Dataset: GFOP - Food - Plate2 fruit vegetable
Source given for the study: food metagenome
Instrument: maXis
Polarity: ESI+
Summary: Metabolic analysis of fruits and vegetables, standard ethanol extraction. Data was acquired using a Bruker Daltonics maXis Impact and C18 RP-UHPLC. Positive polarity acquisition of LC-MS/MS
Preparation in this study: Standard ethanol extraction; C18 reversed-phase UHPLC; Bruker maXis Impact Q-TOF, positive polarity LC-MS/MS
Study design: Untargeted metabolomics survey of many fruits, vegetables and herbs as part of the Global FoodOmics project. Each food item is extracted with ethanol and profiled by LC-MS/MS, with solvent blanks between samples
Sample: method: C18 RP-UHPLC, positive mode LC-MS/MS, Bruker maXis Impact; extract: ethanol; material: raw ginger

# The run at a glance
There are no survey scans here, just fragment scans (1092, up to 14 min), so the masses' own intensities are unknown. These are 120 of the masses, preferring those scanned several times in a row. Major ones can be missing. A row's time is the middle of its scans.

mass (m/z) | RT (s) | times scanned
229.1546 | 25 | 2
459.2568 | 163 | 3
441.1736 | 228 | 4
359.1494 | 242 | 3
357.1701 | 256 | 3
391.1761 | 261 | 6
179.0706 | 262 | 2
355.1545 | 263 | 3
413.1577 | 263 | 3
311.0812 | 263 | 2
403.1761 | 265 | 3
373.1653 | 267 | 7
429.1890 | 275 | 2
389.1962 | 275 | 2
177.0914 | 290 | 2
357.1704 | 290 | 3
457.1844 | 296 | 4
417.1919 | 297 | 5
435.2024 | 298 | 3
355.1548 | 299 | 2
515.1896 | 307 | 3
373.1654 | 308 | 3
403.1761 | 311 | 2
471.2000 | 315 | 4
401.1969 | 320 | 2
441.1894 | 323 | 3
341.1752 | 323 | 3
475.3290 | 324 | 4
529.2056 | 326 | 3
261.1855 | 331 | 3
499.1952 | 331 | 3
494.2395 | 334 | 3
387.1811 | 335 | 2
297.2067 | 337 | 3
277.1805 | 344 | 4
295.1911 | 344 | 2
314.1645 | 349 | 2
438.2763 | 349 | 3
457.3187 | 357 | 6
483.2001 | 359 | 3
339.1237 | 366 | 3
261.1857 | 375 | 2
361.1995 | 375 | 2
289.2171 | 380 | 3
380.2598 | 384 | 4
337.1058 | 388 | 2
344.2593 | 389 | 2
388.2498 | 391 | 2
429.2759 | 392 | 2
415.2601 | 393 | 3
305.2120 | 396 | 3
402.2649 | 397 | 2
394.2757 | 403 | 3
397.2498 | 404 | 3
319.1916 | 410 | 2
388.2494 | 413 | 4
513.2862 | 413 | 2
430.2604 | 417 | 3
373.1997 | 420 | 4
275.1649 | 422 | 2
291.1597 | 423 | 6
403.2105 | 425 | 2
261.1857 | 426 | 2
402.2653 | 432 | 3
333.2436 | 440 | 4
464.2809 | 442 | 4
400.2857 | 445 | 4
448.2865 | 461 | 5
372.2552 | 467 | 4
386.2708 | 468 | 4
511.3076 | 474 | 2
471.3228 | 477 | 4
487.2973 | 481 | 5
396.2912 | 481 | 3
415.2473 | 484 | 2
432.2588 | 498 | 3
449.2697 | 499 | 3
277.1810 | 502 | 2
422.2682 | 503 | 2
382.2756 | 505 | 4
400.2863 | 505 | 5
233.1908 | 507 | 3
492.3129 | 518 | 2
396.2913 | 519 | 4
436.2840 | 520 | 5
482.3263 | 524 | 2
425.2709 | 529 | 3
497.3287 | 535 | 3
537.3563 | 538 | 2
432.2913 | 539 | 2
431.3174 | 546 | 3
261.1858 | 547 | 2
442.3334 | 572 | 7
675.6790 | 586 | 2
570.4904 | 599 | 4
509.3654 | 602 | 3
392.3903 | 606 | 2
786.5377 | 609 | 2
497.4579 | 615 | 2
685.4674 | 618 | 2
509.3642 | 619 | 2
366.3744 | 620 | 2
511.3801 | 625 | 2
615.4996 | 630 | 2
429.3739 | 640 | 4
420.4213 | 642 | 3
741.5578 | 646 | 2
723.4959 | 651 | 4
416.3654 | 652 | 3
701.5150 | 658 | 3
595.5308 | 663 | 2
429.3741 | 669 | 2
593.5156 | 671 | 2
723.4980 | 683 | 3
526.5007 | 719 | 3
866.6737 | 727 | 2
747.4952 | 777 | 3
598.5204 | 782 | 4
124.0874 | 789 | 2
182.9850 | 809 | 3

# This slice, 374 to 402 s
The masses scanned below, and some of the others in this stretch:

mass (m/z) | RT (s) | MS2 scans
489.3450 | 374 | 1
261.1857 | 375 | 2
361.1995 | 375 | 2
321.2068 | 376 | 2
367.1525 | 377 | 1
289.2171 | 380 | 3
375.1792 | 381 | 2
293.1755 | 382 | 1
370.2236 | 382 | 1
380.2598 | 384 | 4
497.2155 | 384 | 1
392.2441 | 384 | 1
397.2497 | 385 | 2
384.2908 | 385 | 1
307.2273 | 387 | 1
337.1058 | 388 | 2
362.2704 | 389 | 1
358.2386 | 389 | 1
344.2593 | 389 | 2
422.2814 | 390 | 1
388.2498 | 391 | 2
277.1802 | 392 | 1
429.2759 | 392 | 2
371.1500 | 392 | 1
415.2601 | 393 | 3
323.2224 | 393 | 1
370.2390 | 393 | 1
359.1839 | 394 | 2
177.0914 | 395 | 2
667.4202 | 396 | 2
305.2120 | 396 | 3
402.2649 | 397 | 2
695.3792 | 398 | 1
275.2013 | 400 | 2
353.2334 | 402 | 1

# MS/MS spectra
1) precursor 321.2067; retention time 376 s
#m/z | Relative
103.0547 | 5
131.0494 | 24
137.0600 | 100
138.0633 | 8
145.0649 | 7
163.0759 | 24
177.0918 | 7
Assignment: Composition C19H29O4+; not identified further.
Assigned peaks: 177.0918: C11H13O2+; 163.0759: C10H11O2+; 145.0649: C10H9O+; 131.0494: C9H7O+; 103.0547: C8H7+

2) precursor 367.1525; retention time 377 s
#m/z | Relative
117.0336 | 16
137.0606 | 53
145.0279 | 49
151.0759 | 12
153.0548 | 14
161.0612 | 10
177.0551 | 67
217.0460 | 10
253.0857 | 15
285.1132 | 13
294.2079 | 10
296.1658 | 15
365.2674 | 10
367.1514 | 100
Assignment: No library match. Formula: undetermined. By mass alone: 153.0548 C8H9O3+.

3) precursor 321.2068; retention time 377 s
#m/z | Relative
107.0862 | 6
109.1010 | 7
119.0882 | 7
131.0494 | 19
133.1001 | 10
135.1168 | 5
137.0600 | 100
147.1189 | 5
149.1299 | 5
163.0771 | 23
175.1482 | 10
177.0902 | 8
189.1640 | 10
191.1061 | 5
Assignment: Composition C19H29O4+; not identified further.
Assigned peaks: 189.1640: C14H21+; 175.1482: C13H19+; 135.1168: C10H15+; 131.0494: C9H7O+; 109.1010: C8H13+; 107.0862: C8H11+

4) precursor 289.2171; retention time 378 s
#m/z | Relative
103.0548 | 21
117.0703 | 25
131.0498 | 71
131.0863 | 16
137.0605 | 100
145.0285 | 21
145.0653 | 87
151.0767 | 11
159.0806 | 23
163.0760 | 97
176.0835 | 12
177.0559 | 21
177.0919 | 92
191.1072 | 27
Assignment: Composition C19H29O2+; not identified further.
Assigned peaks: 191.1072: C12H15O2+; 177.0919: C11H13O2+; 176.0835: C11H12O2+•; 163.0760: C10H11O2+; 159.0806: C11H11O+; 151.0767: C9H11O2+; 145.0653: C10H9O+; 131.0863: C10H11+; 131.0498: C9H7O+; 117.0703: C9H9+; 103.0548: C8H7+

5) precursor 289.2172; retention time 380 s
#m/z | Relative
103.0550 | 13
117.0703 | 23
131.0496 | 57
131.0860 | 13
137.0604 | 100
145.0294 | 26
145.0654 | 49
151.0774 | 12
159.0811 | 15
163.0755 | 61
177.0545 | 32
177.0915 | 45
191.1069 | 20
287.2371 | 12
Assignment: Composition C19H29O2+; not identified further.
Assigned peaks: 191.1069: C12H15O2+; 177.0915: C11H13O2+; 163.0755: C10H11O2+; 159.0811: C11H11O+; 145.0654: C10H9O+; 131.0860: C10H11+; 131.0496: C9H7O+; 117.0703: C9H9+; 103.0550: C8H7+

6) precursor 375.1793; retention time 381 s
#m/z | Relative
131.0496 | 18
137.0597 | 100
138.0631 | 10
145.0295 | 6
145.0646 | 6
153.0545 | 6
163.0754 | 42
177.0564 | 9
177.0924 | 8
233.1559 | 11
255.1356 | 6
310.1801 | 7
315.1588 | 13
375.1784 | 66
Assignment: Formula C21H26O6, ion [M+H]+. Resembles Hexahydrocurcumin (c1(CCC(=O)CC(O)CCc2ccc(O)c(OC)c2)ccc(O)c(OC)c1) but not peak for peak; possibly an isomer. (Phenylpropanoids and polyketides > Diarylheptanoids).
Assigned peaks: 375.1784: C21H27O6+ precursor; 177.0924: C11H13O2+; 163.0754: C10H11O2+; 145.0646: C10H9O+; 131.0496: C9H7O+

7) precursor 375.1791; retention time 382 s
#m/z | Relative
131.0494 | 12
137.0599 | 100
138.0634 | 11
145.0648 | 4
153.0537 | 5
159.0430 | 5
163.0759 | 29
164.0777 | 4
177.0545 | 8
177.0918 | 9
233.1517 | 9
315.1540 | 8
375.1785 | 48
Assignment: Likely Hexahydrocurcumin, COc1cc(CCC(=O)CC(O)CCc2ccc(O)c(OC)c2)ccc1O or a close isomer (C21H26O6, [M+H]+). Likely class: Diarylheptanoids.
Ranked candidates for C21H26O6 [M+H]+: Hexahydrocurcumin, COc1cc(CCC(=O)CC(O)CCc2ccc(O)c(OC)c2)ccc1O (26%); COc1cc(CCC(=O)CC(O)CCc2ccc(O)c(CO)c2)ccc1O (3%); something else (71%)
Assigned peaks: 375.1785: C21H27O6+ precursor; 177.0918: C11H13O2+; 177.0545: C10H9O3+; 163.0759: C10H11O2+; 145.0648: C10H9O+; 131.0494: C9H7O+

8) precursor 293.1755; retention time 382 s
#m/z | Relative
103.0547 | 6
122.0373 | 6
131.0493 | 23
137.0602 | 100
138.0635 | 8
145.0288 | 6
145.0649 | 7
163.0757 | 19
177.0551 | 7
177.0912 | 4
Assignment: Composition C17H25O4+; not identified further.
Assigned peaks: 177.0912: C11H13O2+; 177.0551: C10H9O3+; 163.0757: C10H11O2+; 145.0649: C10H9O+; 145.0288: C9H5O2+; 131.0493: C9H7O+; 103.0547: C8H7+

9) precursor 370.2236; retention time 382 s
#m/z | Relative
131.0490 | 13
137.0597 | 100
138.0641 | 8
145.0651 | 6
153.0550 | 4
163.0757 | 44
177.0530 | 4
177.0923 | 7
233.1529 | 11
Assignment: [M+NH4]+ of C19H28O6; best candidate, uncertain: [4]-Gingerdiol 3,5-diacetate, CCCC(CC(CCc1ccc(O)c(OC)c1)OC(C)=O)OC(C)=O. Likely class: Phenols.
Ranked candidates for C19H28O6 [M+NH4]+: [4]-Gingerdiol 3,5-diacetate, CCCC(CC(CCc1ccc(O)c(OC)c1)OC(C)=O)OC(C)=O (54%); CCCC(CC(CCc1ccc(OC)c(O)c1)OC(C)=O)OC(C)=O (13%); something else (33%)
Assigned peaks: 177.0923: C11H13O2+; 163.0757: C10H11O2+; 153.0550: C8H9O3+; 145.0651: C10H9O+; 131.0490: C9H7O+

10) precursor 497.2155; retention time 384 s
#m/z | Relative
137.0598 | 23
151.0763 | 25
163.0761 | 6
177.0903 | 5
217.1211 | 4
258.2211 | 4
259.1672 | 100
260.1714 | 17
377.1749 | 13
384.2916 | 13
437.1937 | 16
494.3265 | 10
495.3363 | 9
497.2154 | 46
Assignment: Best ion formula, uncertain: C26H34NaO8+.
Assigned peaks: 497.2154: C26H34NaO8+ precursor; 437.1937: C24H30NaO6+; 259.1672: C15H24NaO2+; 217.1211: C12H18NaO2+; 163.0761: C10H11O2+; 151.0763: C9H11O2+

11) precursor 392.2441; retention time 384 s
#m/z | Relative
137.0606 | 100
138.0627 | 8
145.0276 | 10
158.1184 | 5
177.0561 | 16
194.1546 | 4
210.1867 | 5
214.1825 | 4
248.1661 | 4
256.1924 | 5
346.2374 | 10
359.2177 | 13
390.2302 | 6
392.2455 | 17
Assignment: Likely formula C22H33NO5 ([M+H]+, ion C22H34NO5+).
Assigned peaks: 392.2455: C22H34NO5+ precursor; 346.2374: C21H32NO3+; 256.1924: C14H26NO3+; 248.1661: C15H22NO2+; 210.1867: C13H24NO+; 194.1546: C12H20NO+; 177.0561: C10H9O3+; 158.1184: C8H16NO2+

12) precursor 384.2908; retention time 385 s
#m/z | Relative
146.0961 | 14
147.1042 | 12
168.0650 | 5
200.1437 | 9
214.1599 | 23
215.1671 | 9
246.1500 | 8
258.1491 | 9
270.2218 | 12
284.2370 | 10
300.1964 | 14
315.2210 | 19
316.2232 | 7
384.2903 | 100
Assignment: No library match. Candidate ion formulas, none certain: C25H38NO2+, score 0.71. If right, neutral C25H37NO2, [M+H]+. If C25H38NO2+: fragments: 300.1964 C19H26NO2+, 284.2370 C20H30N+, 270.2218 C19H28N+, 258.1491 C16H20NO2+, 246.1500 C15H20NO2+, 214.1599 C15H20N+, 200.1437 C14H18N+, 146.0961 C10H12N+.

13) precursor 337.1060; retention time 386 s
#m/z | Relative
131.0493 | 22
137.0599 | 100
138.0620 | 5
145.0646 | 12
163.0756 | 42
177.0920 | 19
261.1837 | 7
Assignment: Likely Diethylene glycol dibenzoate, O=C(OCCOCCOC(=O)c1ccccc1)c1ccccc1 (C18H18O5, [M+Na]+). This ion alone may not settle the call.
Assigned peaks: 177.0920: C11H13O2+; 163.0756: C10H11O2+; 145.0646: C10H9O+; 131.0493: C9H7O+

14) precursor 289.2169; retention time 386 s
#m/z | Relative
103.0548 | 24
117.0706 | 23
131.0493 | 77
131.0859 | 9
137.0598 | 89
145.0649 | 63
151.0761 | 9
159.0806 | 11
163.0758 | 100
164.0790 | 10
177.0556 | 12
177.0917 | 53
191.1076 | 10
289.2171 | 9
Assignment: Composition C19H29O2+; not identified further.
Assigned peaks: 289.2171: C19H29O2+ precursor; 191.1076: C12H15O2+; 177.0917: C11H13O2+; 163.0758: C10H11O2+; 159.0806: C11H11O+; 151.0761: C9H11O2+; 145.0649: C10H9O+; 131.0859: C10H11+; 131.0493: C9H7O+; 117.0706: C9H9+; 103.0548: C8H7+

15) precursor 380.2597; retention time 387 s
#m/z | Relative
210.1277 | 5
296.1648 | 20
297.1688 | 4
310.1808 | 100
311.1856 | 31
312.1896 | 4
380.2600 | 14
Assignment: Best ion formula, uncertain: C25H34NO2+.
Assigned peaks: 380.2600: C25H34NO2+ precursor; 310.1808: C20H24NO2+; 296.1648: C19H22NO2+; 210.1277: C15H16N+

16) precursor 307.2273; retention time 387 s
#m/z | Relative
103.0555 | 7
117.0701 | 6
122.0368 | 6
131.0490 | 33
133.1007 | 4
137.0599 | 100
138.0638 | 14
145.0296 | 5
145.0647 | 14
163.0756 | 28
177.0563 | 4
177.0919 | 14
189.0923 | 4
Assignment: Composition C19H31O3+; not identified further.
Assigned peaks: 177.0919: C11H13O2+; 163.0756: C10H11O2+; 145.0647: C10H9O+; 133.1007: C10H13+; 131.0490: C9H7O+; 117.0701: C9H9+; 103.0555: C8H7+

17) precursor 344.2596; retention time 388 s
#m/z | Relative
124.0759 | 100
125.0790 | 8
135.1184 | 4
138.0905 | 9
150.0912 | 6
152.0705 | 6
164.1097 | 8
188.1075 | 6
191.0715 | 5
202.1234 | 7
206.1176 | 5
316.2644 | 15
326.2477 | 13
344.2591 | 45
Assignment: Composition C22H34NO2+; not identified further.
Ranked candidates for C22H33NO2 [M+H]+: CN1C(=O)C=CC2(C)C3CCC4(C)C(CCC45CCCO5)C3CCC12 (10%); CC(=O)C1C(C)CC2C3CCC4N(C)C(=O)C=CC4(C)C3CCC21C (8%); C=CCC1CC2C3CCC4N(C)C(=O)C=CC4(C)C3CCC2(C)C1O (7%); CN1C(=O)C=CC2(C)C3CCC4(C)C(OC5CC5)CCC4C3CCC12 (7%); CC(C)=C1CC2C3CCC4N(C)C(=O)C=CC4(C)C3CCC2(C)C1O (6%); something else (62%)
Assigned peaks: 344.2591: C22H34NO2+ precursor; 326.2477: C22H32NO+; 316.2644: C21H34NO+; 206.1176: C12H16NO2+; 202.1234: C13H16NO+; 188.1075: C12H14NO+; 152.0705: C8H10NO2+; 150.0912: C9H12NO+; 124.0759: C7H10NO+

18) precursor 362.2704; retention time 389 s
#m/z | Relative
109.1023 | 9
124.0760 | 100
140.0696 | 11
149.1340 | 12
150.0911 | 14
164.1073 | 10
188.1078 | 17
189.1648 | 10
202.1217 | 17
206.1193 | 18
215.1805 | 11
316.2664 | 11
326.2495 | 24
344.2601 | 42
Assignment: Composition C22H36NO3+; not identified further.
Assigned peaks: 344.2601: C22H34NO2+; 326.2495: C22H32NO+; 215.1805: C16H23+; 189.1648: C14H21+; 188.1078: C12H14NO+; 164.1073: C10H14NO+; 150.0911: C9H12NO+; 124.0760: C7H10NO+; 109.1023: C8H13+

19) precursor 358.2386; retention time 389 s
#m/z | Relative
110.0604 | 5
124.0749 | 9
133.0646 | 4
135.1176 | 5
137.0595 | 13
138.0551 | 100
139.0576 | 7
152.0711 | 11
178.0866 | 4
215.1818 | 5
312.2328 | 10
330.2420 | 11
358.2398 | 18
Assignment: Likely formula C22H31NO3 ([M+H]+, ion C22H32NO3+).
Assigned peaks: 358.2398: C22H32NO3+ precursor; 312.2328: C21H30NO+; 178.0866: C10H12NO2+; 152.0711: C8H10NO2+; 138.0551: C7H8NO2+; 135.1176: C10H15+; 133.0646: C9H9O+; 110.0604: C6H8NO+

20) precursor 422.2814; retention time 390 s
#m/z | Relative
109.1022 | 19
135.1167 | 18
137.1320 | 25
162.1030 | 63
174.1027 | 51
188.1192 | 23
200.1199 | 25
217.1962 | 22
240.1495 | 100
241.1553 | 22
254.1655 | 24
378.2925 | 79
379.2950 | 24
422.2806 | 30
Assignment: Best ion formula, uncertain: C26H36N3O2+.
Assigned peaks: 422.2806: C26H36N3O2+ precursor; 378.2925: C25H36N3+; 254.1655: C16H20N3+; 240.1495: C15H18N3+; 217.1962: C16H25+; 200.1199: C14H16O+•; 188.1192: C11H14N3+; 174.1027: C10H12N3+; 162.1030: C9H12N3+; 137.1320: C10H17+; 135.1167: C10H15+; 109.1022: C8H13+

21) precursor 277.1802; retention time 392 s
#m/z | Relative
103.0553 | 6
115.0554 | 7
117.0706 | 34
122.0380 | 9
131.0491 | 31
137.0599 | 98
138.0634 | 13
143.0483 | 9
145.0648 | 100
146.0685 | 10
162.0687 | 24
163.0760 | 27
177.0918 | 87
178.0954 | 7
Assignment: 6-Gingerol, C17H26O4, [M+H-H2O]+, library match (level 2). SMILES CCCCCC(O)CC(=O)CCc1ccc(O)c(OC)c1.
Assigned peaks: 177.0918: C11H13O2+; 163.0760: C10H11O2+; 162.0687: C10H10O2+•; 145.0648: C10H9O+; 131.0491: C9H7O+; 117.0706: C9H9+; 115.0554: C9H7+; 103.0553: C8H7+

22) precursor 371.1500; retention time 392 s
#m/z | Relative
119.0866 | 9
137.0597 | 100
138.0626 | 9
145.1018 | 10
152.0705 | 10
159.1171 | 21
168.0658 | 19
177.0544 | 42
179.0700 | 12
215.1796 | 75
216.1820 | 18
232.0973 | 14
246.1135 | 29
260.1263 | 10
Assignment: Composition C21H23O6+; not identified further.
Assigned peaks: 179.0700: C10H11O3+; 177.0544: C10H9O3+; 159.1171: C12H15+; 145.1018: C11H13+; 119.0866: C9H11+

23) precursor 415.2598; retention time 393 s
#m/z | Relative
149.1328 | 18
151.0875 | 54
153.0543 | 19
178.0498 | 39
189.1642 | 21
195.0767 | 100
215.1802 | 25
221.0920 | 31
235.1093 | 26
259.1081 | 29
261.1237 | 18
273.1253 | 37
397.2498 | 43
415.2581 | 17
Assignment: Best ion formula, uncertain: C24H35N2O4+.
Assigned peaks: 415.2581: C24H35N2O4+ precursor; 397.2498: C24H33N2O3+; 273.1253: C15H17N2O3+; 261.1237: C14H17N2O3+; 259.1081: C14H15N2O3+; 235.1093: C12H15N2O3+; 221.0920: C11H13N2O3+; 215.1802: C16H23+; 195.0767: C9H11N2O3+; 189.1642: C14H21+; 178.0498: C9H8NO3+; 153.0543: C8H9O3+; 151.0875: C8H11N2O+; 149.1328: C11H17+

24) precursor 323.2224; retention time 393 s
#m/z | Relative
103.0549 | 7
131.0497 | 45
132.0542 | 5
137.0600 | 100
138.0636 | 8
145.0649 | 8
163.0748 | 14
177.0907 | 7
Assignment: [M+H]+ of C19H30O4; best candidate, uncertain: 8-Gingerol, CCCCCCCC(O)CC(=O)CCc1ccc(O)c(OC)c1. Likely class: Phenols.
Ranked candidates for C19H30O4 [M+H]+: 8-Gingerol, CCCCCCCC(O)CC(=O)CCc1ccc(O)c(OC)c1 (50%); 5-hydroxy-1-(3-hydroxy-4-methoxyphenyl)dodecan-3-one, CCCCCCCC(O)CC(=O)CCc1ccc(OC)c(O)c1 (3%); 4-hydroxy-1-(4-hydroxy-3-methoxyphenyl)dodecan-3-one, CCCCCCCCC(O)C(=O)CCc1ccc(O)c(OC)c1 (3%); something else (44%)
Assigned peaks: 177.0907: C11H13O2+; 145.0649: C10H9O+; 131.0497: C9H7O+; 103.0549: C8H7+

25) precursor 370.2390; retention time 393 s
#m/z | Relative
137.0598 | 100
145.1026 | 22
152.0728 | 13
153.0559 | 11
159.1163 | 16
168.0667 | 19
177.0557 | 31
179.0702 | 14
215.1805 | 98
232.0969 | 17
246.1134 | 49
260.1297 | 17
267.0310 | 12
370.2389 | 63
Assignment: Best ion formula, uncertain: C23H32NO3+.
Assigned peaks: 370.2389: C23H32NO3+ precursor; 260.1297: C15H18NO3+; 246.1134: C14H16NO3+; 232.0969: C13H14NO3+; 215.1805: C16H23+; 179.0702: C10H11O3+; 177.0557: C10H9O3+; 168.0667: C8H10NO3+; 159.1163: C12H15+; 153.0559: C8H9O3+; 145.1026: C11H13+

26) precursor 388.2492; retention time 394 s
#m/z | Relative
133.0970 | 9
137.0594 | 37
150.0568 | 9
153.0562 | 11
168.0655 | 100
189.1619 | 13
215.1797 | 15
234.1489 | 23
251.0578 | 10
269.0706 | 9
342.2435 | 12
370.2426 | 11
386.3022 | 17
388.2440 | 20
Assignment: Composition C23H34NO4+; not identified further.
Ranked candidates for C23H33NO4 [M+H]+: CJ-21, CC=CC1C(C)=CC2CC(C)CCC2C1(C)C(O)=C1C(=O)C(CO)N(C)C1=O (10%); CC=CC1C(C)=CC2CCC(C)CC2C1(C)C(O)=C1C(=O)C(CO)N(C)C1=O (9%); something else (81%)
Assigned peaks: 342.2435: C22H32NO2+; 234.1489: C14H20NO2+; 215.1797: C16H23+; 168.0655: C8H10NO3+

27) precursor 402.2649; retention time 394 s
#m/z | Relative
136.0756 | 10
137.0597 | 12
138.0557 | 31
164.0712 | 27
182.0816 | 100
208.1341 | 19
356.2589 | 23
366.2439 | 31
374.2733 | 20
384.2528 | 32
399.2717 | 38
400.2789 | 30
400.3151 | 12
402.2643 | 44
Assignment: Likely formula C24H35NO4 ([M+H]+, ion C24H36NO4+).
Assigned peaks: 402.2643: C24H36NO4+ precursor; 384.2528: C24H34NO3+; 366.2439: C24H32NO2+; 356.2589: C23H34NO2+; 208.1341: C12H18NO2+; 182.0816: C9H12NO3+; 164.0712: C9H10NO2+; 138.0557: C7H8NO2+; 136.0756: C8H10NO+

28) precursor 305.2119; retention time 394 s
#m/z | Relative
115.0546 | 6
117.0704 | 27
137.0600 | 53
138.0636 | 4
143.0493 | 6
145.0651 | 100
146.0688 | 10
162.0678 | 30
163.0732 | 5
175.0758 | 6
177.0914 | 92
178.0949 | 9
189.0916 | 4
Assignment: Composition C19H29O3+; not identified further. Likely class: Phenols.
Assigned peaks: 189.0916: C12H13O2+; 177.0914: C11H13O2+; 175.0758: C11H11O2+; 162.0678: C10H10O2+•; 145.0651: C10H9O+; 143.0493: C10H7O+; 117.0704: C9H9+; 115.0546: C9H7+

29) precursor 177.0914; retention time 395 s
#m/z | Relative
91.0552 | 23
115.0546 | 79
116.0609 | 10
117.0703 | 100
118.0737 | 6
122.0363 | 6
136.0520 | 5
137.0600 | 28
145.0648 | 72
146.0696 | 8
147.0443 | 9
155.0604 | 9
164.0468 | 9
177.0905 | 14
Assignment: Composition C11H13O2+; not identified further.
Ranked candidates for C11H12O2 [M+H]+: 4-buta-1,3-dienyl-2-methoxyphenol, C=CC=Cc1ccc(O)c(OC)c1 (11%); something else (89%)
Assigned peaks: 177.0905: C11H13O2+ precursor; 147.0443: C9H7O2+; 145.0648: C10H9O+; 117.0703: C9H9+; 115.0546: C9H7+; 91.0552: C7H7+

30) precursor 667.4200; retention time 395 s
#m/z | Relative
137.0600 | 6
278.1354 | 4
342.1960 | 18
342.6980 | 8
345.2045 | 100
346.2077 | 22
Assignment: Comes out with scan 24, and together they fit one molecule, C19H30O4, as [M+H]+ there and [2M+Na]+ here. So this ion is probably C38H60NaO8+.
Assigned peaks: 345.2045: C19H30NaO4+

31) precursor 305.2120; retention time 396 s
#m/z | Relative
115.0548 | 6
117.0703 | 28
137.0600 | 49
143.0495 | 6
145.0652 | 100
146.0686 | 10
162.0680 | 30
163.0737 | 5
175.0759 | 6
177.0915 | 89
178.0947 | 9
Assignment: Composition C19H29O3+; not identified further. Likely class: Phenols.
Assigned peaks: 177.0915: C11H13O2+; 175.0759: C11H11O2+; 162.0680: C10H10O2+•; 145.0652: C10H9O+; 143.0495: C10H7O+; 117.0703: C9H9+; 115.0548: C9H7+

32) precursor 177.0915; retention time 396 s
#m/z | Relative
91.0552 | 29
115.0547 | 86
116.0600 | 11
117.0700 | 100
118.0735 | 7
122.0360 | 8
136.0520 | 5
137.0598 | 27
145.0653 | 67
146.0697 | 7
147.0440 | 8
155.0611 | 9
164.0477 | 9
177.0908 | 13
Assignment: Composition C11H13O2+; not identified further.
Assigned peaks: 177.0908: C11H13O2+ precursor; 147.0440: C9H7O2+; 145.0653: C10H9O+; 117.0700: C9H9+; 115.0547: C9H7+; 91.0552: C7H7+

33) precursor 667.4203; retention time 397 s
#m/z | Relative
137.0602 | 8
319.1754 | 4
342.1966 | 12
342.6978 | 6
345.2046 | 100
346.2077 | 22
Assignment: Elutes with scan 24, and together they fit one molecule, C19H30O4, as [M+H]+ there and [2M+Na]+ here. That would make the ion C38H60NaO8+.
Assigned peaks: 345.2046: C19H30NaO4+; 319.1754: C15H27O7+

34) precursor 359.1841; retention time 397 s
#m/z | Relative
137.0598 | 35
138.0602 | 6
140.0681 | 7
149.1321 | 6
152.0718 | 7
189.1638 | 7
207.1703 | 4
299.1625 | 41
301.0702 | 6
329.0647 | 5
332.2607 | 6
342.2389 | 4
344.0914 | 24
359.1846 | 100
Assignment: Likely formula C19H28O5 ([M+Na]+, ion C19H28NaO5+).
Assigned peaks: 359.1846: C19H28NaO5+ precursor; 299.1625: C17H24NaO3+; 189.1638: C14H21+; 149.1321: C11H17+

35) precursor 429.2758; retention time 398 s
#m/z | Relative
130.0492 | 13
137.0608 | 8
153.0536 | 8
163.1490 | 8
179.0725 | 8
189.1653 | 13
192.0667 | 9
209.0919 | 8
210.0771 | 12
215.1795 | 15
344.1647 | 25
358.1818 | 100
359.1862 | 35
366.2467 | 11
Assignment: Best ion formula, uncertain: C25H37N2O4+. This ion alone may not settle the call. Much of the strong signal is not assigned to this ion.

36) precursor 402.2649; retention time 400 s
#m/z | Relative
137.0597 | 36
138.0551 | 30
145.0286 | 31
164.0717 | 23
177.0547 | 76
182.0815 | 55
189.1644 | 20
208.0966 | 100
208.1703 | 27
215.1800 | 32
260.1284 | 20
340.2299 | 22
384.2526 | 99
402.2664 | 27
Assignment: Likely formula C24H35NO4 ([M+H]+, ion C24H36NO4+).
Ranked candidates for C24H35NO4 [M+H]+: CC(C)=CCCC(C)=CCCC(C)=CC(=O)N(C)CC(O)c1ccc(O)c(O)c1 (7%); COc1cc(C=CC(=O)CC(=O)CCCC2(CC(C)CN)CCCC2)ccc1O (in silico) (4%); something else (89%)
Assigned peaks: 402.2664: C24H36NO4+ precursor; 260.1284: C15H18NO3+; 215.1800: C16H23+; 208.1703: C13H22NO+; 208.0966: C11H14NO3+; 189.1644: C14H21+; 182.0815: C9H12NO3+; 177.0547: C10H9O3+; 164.0717: C9H10NO2+; 145.0286: C9H5O2+; 138.0551: C7H8NO2+

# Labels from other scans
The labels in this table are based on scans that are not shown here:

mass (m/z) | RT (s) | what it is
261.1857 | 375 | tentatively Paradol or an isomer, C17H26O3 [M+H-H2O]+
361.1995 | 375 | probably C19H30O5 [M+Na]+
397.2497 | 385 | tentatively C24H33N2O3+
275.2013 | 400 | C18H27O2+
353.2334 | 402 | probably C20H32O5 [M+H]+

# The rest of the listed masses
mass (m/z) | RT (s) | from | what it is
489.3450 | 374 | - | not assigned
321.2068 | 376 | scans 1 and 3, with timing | probably [M+H-H2O]+ of the molecule that gives 361.1995 (C19H30O5)
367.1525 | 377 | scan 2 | not assigned
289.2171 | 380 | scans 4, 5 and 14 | C19H29O2+
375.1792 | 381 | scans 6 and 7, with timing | likely Hexahydrocurcumin or an isomer, C21H26O6 [M+H]+, though it may just be [M+Na]+ of the molecule that gives 370.2236 (tentatively [4]-Gingerdiol 3,5-diacetate)
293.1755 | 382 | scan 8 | C17H25O4+
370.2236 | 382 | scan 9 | tentatively [4]-Gingerdiol 3,5-diacetate, C19H28O6 [M+NH4]+
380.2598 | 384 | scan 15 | tentatively C25H34NO2+
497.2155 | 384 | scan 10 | tentatively C26H34NaO8+
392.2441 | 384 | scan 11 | probably C22H33NO5 [M+H]+
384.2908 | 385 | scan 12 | not assigned
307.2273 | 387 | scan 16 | C19H31O3+
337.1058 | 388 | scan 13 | likely Diethylene glycol dibenzoate, C18H18O5 [M+Na]+, usually a lab contaminant
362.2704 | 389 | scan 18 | C22H36NO3+
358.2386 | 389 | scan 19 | probably C22H31NO3 [M+H]+
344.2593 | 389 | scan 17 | C22H34NO2+
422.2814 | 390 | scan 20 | tentatively C26H36N3O2+
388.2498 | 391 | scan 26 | C23H34NO4+
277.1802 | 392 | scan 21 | putatively 6-Gingerol, C17H26O4 [M+H-H2O]+
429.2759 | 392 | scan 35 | tentatively C25H37N2O4+ (the spectrum may be mixed)
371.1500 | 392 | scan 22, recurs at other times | C21H23O6+ (perhaps background, or a peak's tail)
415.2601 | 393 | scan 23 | tentatively C24H35N2O4+
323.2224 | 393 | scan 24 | tentatively 8-Gingerol, C19H30O4 [M+H]+
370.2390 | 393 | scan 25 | tentatively C23H32NO3+
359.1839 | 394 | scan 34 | probably C19H28O5 [M+Na]+
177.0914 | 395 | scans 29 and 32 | C11H13O2+
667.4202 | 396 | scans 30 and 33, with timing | probably [2M+Na]+ of the molecule that gives 323.2224 (tentatively 8-Gingerol)
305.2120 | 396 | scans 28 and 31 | C19H29O3+
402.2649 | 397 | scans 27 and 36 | probably C24H35NO4 [M+H]+
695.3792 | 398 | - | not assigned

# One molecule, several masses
- At 375 s, 2 masses probably come from one molecule, C19H30O5: 361.1995 [M+Na]+ and 321.2068 [M+H-H2O]+.
- At 393 s, 2 masses probably come from one molecule, tentatively 8-Gingerol (C19H30O4): 323.2224 [M+H]+ and 667.4202 [2M+Na]+.